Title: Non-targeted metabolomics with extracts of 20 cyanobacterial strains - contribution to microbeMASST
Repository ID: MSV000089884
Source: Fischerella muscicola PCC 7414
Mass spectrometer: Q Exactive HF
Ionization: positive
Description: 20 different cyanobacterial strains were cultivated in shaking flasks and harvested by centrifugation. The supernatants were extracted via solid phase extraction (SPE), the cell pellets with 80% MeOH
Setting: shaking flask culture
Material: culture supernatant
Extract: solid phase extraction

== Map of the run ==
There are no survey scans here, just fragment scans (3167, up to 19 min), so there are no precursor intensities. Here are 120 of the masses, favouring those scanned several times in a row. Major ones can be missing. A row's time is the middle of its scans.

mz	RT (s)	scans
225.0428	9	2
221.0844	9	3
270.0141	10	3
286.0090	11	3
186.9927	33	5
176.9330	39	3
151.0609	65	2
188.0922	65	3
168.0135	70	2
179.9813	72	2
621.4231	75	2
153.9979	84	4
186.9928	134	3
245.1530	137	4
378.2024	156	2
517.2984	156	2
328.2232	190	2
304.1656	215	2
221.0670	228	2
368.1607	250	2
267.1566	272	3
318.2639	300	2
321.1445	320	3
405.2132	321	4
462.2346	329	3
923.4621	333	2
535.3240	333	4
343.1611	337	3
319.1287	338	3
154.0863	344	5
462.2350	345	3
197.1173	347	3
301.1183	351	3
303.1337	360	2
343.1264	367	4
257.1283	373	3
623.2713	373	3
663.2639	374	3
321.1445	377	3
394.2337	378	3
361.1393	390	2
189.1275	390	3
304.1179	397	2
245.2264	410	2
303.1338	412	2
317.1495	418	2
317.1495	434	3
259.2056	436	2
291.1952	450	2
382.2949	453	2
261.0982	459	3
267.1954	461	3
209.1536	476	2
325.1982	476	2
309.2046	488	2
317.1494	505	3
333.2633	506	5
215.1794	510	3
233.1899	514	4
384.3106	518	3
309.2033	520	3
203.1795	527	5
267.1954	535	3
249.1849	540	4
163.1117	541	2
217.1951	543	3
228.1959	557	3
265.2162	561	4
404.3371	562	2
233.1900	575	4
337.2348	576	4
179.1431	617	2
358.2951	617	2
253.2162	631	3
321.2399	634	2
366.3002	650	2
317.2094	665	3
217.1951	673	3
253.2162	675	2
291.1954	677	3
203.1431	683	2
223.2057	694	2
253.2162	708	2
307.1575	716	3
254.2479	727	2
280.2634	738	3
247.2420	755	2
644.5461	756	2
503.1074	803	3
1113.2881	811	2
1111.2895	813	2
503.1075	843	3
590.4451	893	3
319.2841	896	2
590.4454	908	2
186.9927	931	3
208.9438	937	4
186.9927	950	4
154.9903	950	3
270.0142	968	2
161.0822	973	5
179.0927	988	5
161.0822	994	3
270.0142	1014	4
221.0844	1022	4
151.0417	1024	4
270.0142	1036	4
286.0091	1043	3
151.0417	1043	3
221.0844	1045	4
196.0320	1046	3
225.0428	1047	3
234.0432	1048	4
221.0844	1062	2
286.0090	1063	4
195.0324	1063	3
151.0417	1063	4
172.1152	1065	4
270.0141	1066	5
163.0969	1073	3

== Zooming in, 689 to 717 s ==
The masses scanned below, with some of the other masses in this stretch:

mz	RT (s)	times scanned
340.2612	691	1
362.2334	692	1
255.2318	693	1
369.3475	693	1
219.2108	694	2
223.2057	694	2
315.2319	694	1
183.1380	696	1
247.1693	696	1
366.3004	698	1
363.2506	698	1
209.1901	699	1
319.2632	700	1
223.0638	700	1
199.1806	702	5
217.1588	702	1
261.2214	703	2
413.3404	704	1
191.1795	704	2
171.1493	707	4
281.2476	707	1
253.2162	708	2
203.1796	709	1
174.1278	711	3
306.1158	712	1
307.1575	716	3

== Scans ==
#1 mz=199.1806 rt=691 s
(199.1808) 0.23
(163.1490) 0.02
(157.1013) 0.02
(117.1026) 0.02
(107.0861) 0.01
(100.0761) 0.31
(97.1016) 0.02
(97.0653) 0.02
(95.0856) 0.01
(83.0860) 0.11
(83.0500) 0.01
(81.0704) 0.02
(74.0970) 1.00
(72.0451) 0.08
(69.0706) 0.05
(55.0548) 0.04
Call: Peaks explained: 100.0761 C5H10NO+, 74.0970 C4H12N+. Ion C11H23N2O+, likely [M+H]+ of C11H22N2O; structure open. Estimated probability 0.96.
Structure candidates for C11H22N2O [M+H]+, most likely first:
3-cyclohexyl-1,1-diethylurea, CCN(CC)C(=O)NC1CCCCC1 0.20
none of these 0.80

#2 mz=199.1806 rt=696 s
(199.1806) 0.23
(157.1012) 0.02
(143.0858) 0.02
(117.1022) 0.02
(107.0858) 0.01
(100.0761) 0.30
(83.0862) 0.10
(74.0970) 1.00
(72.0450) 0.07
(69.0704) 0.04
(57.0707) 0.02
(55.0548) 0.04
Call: Ion C11H23N2O+, likely [M+H]+ of C11H22N2O; structure open. Estimated probability 0.96. Likely class: Organic carbonic acids and derivatives.
Structure candidates for C11H22N2O [M+H]+, most likely first:
3-cyclohexyl-1,1-diethylurea, CCN(CC)C(=O)NC1CCCCC1 0.20
none of these 0.80

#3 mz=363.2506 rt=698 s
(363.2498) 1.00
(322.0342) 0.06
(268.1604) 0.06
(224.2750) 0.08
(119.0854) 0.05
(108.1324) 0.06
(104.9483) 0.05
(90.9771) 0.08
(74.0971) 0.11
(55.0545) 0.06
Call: Tentative composition C20H36NaO4+. Another ion of the same compound would help confirm this.

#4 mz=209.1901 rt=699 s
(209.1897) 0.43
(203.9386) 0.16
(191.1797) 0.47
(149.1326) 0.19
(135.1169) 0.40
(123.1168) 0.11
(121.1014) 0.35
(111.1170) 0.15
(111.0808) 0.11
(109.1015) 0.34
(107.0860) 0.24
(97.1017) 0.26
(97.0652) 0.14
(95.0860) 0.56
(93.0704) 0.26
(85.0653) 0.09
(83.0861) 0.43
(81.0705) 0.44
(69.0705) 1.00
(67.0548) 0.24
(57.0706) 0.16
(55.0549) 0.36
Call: The ion is C14H25O+. Estimated probability 1.00. Likely class: Fatty Acyls.

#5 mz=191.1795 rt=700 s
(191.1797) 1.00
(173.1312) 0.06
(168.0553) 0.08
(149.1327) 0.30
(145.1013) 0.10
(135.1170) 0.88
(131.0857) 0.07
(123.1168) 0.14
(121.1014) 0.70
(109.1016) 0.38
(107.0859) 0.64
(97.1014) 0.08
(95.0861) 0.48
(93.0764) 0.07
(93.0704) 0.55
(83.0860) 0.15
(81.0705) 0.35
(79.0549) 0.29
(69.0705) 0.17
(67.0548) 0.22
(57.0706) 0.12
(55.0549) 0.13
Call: Fragments: 135.1170 C10H15+, 121.1014 C9H13+. The ion is C14H23+. Estimated probability 1.00.

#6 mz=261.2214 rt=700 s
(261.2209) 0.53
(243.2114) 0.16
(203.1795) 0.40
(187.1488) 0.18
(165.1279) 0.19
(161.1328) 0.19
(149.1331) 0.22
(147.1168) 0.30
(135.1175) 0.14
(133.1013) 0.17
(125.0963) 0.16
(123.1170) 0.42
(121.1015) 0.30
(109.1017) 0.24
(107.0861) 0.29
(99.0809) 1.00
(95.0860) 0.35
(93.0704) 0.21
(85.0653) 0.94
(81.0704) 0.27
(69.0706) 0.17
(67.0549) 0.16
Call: Fragments: 203.1795 C15H23+, 123.1170 C9H15+, 99.0809 C6H11O+, 85.0653 C5H9O+. The ion is C18H29O+. Estimated probability 1.00.

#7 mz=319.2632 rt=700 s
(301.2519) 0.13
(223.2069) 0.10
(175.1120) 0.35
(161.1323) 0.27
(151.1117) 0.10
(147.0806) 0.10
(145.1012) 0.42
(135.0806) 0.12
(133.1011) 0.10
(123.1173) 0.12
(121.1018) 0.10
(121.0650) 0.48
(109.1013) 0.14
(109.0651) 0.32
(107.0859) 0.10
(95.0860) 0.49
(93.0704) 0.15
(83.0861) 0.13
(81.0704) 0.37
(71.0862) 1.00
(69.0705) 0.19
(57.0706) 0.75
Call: The ion is C21H35O2+. Estimated probability 1.00.
Structure candidates for C21H34O2 [M+H]+, most likely first:
3alpha-hydroxy-5alpha-pregnan-20-one, CC(=O)C1CCC2C3CCC4CC(O)CCC4(C)C3CCC12C 0.12
none of these 0.88

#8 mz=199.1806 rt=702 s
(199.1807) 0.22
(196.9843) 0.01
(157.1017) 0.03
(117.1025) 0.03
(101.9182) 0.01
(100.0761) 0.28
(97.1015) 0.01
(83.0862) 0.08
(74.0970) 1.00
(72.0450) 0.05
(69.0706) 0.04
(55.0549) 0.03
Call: Assigned product ions: 100.0761 C5H10NO+, 83.0862 C6H11+, 74.0970 C4H12N+, 72.0450 C3H6NO+, 69.0706 C5H9+. Ion C11H23N2O+, likely [M+H]+ of C11H22N2O; structure open. Estimated probability 0.96.
Structure candidates for C11H22N2O [M+H]+, most likely first:
3-cyclohexyl-1,1-diethylurea, CCN(CC)C(=O)NC1CCCCC1 0.20
none of these 0.80

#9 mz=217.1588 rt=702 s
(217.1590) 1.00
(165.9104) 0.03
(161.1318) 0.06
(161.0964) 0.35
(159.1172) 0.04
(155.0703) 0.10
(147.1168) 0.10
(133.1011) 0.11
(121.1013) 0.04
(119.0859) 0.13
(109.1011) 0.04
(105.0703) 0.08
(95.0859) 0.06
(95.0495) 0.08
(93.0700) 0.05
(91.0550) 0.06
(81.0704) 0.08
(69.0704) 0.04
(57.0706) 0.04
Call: Fragments: 161.0964 C11H13O+, 147.1168 C11H15+, 133.1011 C10H13+, 119.0859 C9H11+. The ion is C15H21O+. Estimated probability 1.00.

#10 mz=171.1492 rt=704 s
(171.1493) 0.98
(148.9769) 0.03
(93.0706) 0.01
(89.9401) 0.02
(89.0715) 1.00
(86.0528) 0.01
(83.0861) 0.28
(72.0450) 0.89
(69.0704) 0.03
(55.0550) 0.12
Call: Fragment formulas: 89.0715 C3H9N2O+, 72.0450 C3H6NO+. Ion C9H19N2O+, likely [M+H]+ of C9H18N2O; structure open. Estimated probability 0.91.
Structure candidates for C9H18N2O [M+H]+, most likely first:
3-Cyclohexyl-1,1-dimethylurea, CN(C)C(=O)NC1CCCCC1 0.28
none of these 0.72

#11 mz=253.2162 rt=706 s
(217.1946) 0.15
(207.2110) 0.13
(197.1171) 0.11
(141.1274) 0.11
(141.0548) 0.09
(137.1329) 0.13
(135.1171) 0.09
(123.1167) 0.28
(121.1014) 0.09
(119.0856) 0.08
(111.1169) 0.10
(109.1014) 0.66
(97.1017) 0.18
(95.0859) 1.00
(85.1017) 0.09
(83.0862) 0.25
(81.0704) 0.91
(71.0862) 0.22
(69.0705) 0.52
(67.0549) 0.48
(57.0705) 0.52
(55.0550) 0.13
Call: The ion is C16H29O2+. Estimated probability 1.00.

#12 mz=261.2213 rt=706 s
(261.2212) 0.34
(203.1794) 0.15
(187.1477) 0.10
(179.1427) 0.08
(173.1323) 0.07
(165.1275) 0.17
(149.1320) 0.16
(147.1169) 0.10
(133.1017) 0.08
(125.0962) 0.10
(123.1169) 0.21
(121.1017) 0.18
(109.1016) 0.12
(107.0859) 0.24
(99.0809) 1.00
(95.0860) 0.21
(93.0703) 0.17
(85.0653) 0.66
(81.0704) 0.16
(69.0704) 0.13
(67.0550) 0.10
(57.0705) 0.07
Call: The ion is C18H29O+. Estimated probability 1.00.

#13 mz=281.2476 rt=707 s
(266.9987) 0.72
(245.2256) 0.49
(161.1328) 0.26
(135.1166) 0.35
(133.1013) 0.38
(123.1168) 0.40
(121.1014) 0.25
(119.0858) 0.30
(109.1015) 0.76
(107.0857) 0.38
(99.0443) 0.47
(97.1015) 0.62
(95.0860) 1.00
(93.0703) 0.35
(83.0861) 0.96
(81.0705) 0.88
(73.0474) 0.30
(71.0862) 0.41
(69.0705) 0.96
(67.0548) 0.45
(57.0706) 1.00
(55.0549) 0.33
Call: The ion is C18H33O2+. Estimated probability 1.00.

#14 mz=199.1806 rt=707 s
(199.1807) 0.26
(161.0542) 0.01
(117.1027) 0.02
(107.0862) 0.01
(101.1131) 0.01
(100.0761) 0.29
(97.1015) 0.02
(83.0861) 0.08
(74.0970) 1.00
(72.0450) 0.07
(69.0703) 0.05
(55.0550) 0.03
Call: Assigned product ions: 100.0761 C5H10NO+, 74.0970 C4H12N+. Ion C11H23N2O+, likely [M+H]+ of C11H22N2O; structure open. Estimated probability 0.96.
Structure candidates for C11H22N2O [M+H]+, most likely first:
3-cyclohexyl-1,1-diethylurea, CCN(CC)C(=O)NC1CCCCC1 0.20
none of these 0.80

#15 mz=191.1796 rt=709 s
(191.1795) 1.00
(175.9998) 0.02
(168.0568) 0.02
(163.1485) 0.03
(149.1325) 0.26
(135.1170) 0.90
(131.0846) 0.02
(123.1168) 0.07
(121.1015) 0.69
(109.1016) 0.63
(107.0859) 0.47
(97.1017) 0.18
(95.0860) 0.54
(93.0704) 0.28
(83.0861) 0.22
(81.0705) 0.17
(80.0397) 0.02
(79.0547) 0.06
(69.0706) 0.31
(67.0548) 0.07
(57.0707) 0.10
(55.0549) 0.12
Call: The ion is C14H23+. Estimated probability 1.00.

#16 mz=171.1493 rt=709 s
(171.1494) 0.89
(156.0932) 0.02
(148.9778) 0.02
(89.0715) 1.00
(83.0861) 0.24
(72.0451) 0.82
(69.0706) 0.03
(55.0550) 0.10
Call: Ion C9H19N2O+, likely [M+H]+ of C9H18N2O; structure open. Estimated probability 0.91.
Structure candidates for C9H18N2O [M+H]+, most likely first:
3-Cyclohexyl-1,1-dimethylurea, CN(C)C(=O)NC1CCCCC1 0.28
none of these 0.72

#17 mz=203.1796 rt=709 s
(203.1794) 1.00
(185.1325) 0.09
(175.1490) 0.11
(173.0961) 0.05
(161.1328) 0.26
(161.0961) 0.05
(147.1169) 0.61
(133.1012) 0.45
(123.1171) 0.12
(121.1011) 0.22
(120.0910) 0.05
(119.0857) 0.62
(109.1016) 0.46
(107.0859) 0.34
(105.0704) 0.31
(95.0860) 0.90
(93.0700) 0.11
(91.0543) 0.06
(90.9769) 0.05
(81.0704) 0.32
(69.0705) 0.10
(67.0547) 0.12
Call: The ion is C15H23+. Estimated probability 1.00.

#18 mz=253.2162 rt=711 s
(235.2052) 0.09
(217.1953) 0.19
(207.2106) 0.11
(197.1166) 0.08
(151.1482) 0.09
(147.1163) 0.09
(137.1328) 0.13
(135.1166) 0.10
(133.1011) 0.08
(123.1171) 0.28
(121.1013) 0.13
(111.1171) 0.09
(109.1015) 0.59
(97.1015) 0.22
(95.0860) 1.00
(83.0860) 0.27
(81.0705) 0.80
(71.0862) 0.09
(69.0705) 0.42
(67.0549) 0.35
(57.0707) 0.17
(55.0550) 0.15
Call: Fragment formulas: 123.1171 C9H15+, 109.1015 C8H13+, 95.0860 C7H11+, 81.0705 C6H9+, 69.0705 C5H9+, 67.0549 C5H7+. The ion is C16H29O2+. Estimated probability 1.00. Likely class: Fatty Acyls.

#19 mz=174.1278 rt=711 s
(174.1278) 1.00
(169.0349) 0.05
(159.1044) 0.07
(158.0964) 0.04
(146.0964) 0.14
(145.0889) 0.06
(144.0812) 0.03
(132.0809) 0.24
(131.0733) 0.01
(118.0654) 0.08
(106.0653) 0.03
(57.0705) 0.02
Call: C12H15N, [M+H]+: 2,2,4-Trimethyl-1,2-dihydroquinoline or an isomer (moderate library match). CC1=CC(C)(C)Nc2ccccc21

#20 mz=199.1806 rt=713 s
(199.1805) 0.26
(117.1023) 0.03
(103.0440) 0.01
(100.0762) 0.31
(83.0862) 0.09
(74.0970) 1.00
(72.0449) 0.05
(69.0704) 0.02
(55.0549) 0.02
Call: Assigned ions: 100.0762 C5H10NO+, 83.0862 C6H11+, 74.0970 C4H12N+, 72.0449 C3H6NO+. Ion C11H23N2O+, likely [M+H]+ of C11H22N2O; structure open. Estimated probability 0.96. Likely class: Organic carbonic acids and derivatives.
Structure candidates for C11H22N2O [M+H]+, most likely first:
3-cyclohexyl-1,1-diethylurea, CCN(CC)C(=O)NC1CCCCC1 0.20
none of these 0.80

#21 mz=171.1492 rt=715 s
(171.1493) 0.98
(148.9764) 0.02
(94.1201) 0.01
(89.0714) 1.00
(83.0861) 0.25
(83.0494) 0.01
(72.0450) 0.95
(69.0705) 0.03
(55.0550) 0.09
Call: Ion C9H19N2O+, likely [M+H]+ of C9H18N2O; structure open. Estimated probability 0.91.
Structure candidates for C9H18N2O [M+H]+, most likely first:
3-Cyclohexyl-1,1-dimethylurea, CN(C)C(=O)NC1CCCCC1 0.28
none of these 0.72

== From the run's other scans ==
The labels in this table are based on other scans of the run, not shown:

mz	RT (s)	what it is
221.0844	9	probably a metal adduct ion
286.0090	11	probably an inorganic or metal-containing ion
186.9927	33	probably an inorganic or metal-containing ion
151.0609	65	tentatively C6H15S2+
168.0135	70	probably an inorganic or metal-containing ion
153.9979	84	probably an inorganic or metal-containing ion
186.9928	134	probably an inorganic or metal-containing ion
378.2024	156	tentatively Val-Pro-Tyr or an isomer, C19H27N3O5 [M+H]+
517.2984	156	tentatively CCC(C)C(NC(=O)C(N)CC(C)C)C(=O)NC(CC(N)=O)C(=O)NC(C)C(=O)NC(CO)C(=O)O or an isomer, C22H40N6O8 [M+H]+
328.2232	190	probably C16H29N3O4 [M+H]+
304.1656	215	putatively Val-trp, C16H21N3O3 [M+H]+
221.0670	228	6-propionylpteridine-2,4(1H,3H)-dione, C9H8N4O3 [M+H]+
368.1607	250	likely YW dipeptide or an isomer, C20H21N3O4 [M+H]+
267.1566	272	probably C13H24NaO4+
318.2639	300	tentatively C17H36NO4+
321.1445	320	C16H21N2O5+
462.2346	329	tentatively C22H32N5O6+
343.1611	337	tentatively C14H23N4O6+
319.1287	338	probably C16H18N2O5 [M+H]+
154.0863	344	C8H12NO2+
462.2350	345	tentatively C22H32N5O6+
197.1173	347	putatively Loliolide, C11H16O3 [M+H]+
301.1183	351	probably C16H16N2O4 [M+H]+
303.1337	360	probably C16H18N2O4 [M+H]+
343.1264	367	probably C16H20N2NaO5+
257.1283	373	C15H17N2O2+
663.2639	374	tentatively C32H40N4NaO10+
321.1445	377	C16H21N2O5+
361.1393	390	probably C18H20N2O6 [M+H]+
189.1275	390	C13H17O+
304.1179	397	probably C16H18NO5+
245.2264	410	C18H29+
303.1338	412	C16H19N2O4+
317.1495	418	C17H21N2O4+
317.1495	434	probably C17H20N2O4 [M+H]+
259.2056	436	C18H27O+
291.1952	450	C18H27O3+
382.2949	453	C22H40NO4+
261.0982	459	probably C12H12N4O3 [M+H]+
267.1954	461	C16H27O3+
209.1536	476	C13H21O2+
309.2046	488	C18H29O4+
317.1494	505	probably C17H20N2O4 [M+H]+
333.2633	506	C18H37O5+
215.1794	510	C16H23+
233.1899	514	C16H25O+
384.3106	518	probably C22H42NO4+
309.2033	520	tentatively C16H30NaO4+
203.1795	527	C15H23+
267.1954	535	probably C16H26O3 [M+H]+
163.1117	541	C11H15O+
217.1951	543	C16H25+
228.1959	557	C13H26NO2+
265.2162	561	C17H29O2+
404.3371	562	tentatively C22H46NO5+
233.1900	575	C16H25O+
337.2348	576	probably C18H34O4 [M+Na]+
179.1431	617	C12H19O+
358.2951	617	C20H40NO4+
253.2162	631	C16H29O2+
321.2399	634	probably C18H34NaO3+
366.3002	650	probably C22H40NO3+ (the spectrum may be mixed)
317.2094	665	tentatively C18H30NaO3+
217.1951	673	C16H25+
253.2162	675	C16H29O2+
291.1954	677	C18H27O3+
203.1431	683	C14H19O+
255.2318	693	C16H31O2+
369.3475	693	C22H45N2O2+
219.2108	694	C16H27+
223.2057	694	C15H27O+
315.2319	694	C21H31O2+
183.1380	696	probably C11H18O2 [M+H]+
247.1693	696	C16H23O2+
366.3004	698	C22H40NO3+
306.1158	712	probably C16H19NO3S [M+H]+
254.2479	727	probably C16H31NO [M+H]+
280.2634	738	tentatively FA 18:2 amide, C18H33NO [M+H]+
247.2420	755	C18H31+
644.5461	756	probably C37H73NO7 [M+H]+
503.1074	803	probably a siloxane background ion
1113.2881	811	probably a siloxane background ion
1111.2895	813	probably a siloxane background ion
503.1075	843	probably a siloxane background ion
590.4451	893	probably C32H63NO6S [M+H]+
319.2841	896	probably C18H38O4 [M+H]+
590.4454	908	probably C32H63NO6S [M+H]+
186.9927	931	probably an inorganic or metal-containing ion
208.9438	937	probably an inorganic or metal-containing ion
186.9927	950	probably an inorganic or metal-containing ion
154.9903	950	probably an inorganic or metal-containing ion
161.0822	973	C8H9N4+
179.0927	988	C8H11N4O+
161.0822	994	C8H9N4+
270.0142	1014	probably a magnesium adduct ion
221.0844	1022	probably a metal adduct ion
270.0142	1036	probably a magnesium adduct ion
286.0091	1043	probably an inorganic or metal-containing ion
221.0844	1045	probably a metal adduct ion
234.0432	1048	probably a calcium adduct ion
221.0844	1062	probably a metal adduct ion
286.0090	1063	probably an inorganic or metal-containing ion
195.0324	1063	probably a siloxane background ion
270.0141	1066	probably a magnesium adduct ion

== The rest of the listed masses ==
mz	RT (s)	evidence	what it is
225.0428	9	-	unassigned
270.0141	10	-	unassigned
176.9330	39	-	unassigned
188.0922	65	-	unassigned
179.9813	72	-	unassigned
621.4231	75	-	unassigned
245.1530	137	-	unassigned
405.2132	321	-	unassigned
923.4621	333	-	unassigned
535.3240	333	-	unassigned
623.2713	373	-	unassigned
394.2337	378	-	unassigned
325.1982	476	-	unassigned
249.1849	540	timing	probably [M+H-H2O]+ of the molecule that gives 267.1954 (C16H26O3)
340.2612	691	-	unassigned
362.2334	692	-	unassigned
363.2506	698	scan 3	tentatively C20H36NaO4+
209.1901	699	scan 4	C14H25O+
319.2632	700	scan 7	C21H35O2+
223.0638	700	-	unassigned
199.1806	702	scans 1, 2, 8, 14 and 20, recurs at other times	probably C11H22N2O [M+H]+ (perhaps background, or a peak's tail)
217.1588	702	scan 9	C15H21O+
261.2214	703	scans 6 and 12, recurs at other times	C18H29O+ (perhaps background, or a peak's tail)
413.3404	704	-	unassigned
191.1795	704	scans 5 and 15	C14H23+
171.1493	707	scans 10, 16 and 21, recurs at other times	probably C9H18N2O [M+H]+ (perhaps background, or a peak's tail)
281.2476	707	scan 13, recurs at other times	C18H33O2+ (perhaps background, or a peak's tail)
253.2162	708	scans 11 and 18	C16H29O2+
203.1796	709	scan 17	C15H23+
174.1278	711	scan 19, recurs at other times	tentatively 2,2,4-Trimethyl-1,2-dihydroquinoline or an isomer, C12H15N [M+H]+, usually a lab contaminant (perhaps background, or a peak's tail)
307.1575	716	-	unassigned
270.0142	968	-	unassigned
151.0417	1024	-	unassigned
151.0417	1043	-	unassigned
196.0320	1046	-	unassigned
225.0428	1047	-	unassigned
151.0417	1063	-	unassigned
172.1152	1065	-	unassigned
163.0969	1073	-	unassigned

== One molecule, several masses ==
- At 535 s, 2 masses probably come from one molecule, C16H26O3: 267.1954 [M+H]+ and 249.1849 [M+H-H2O]+.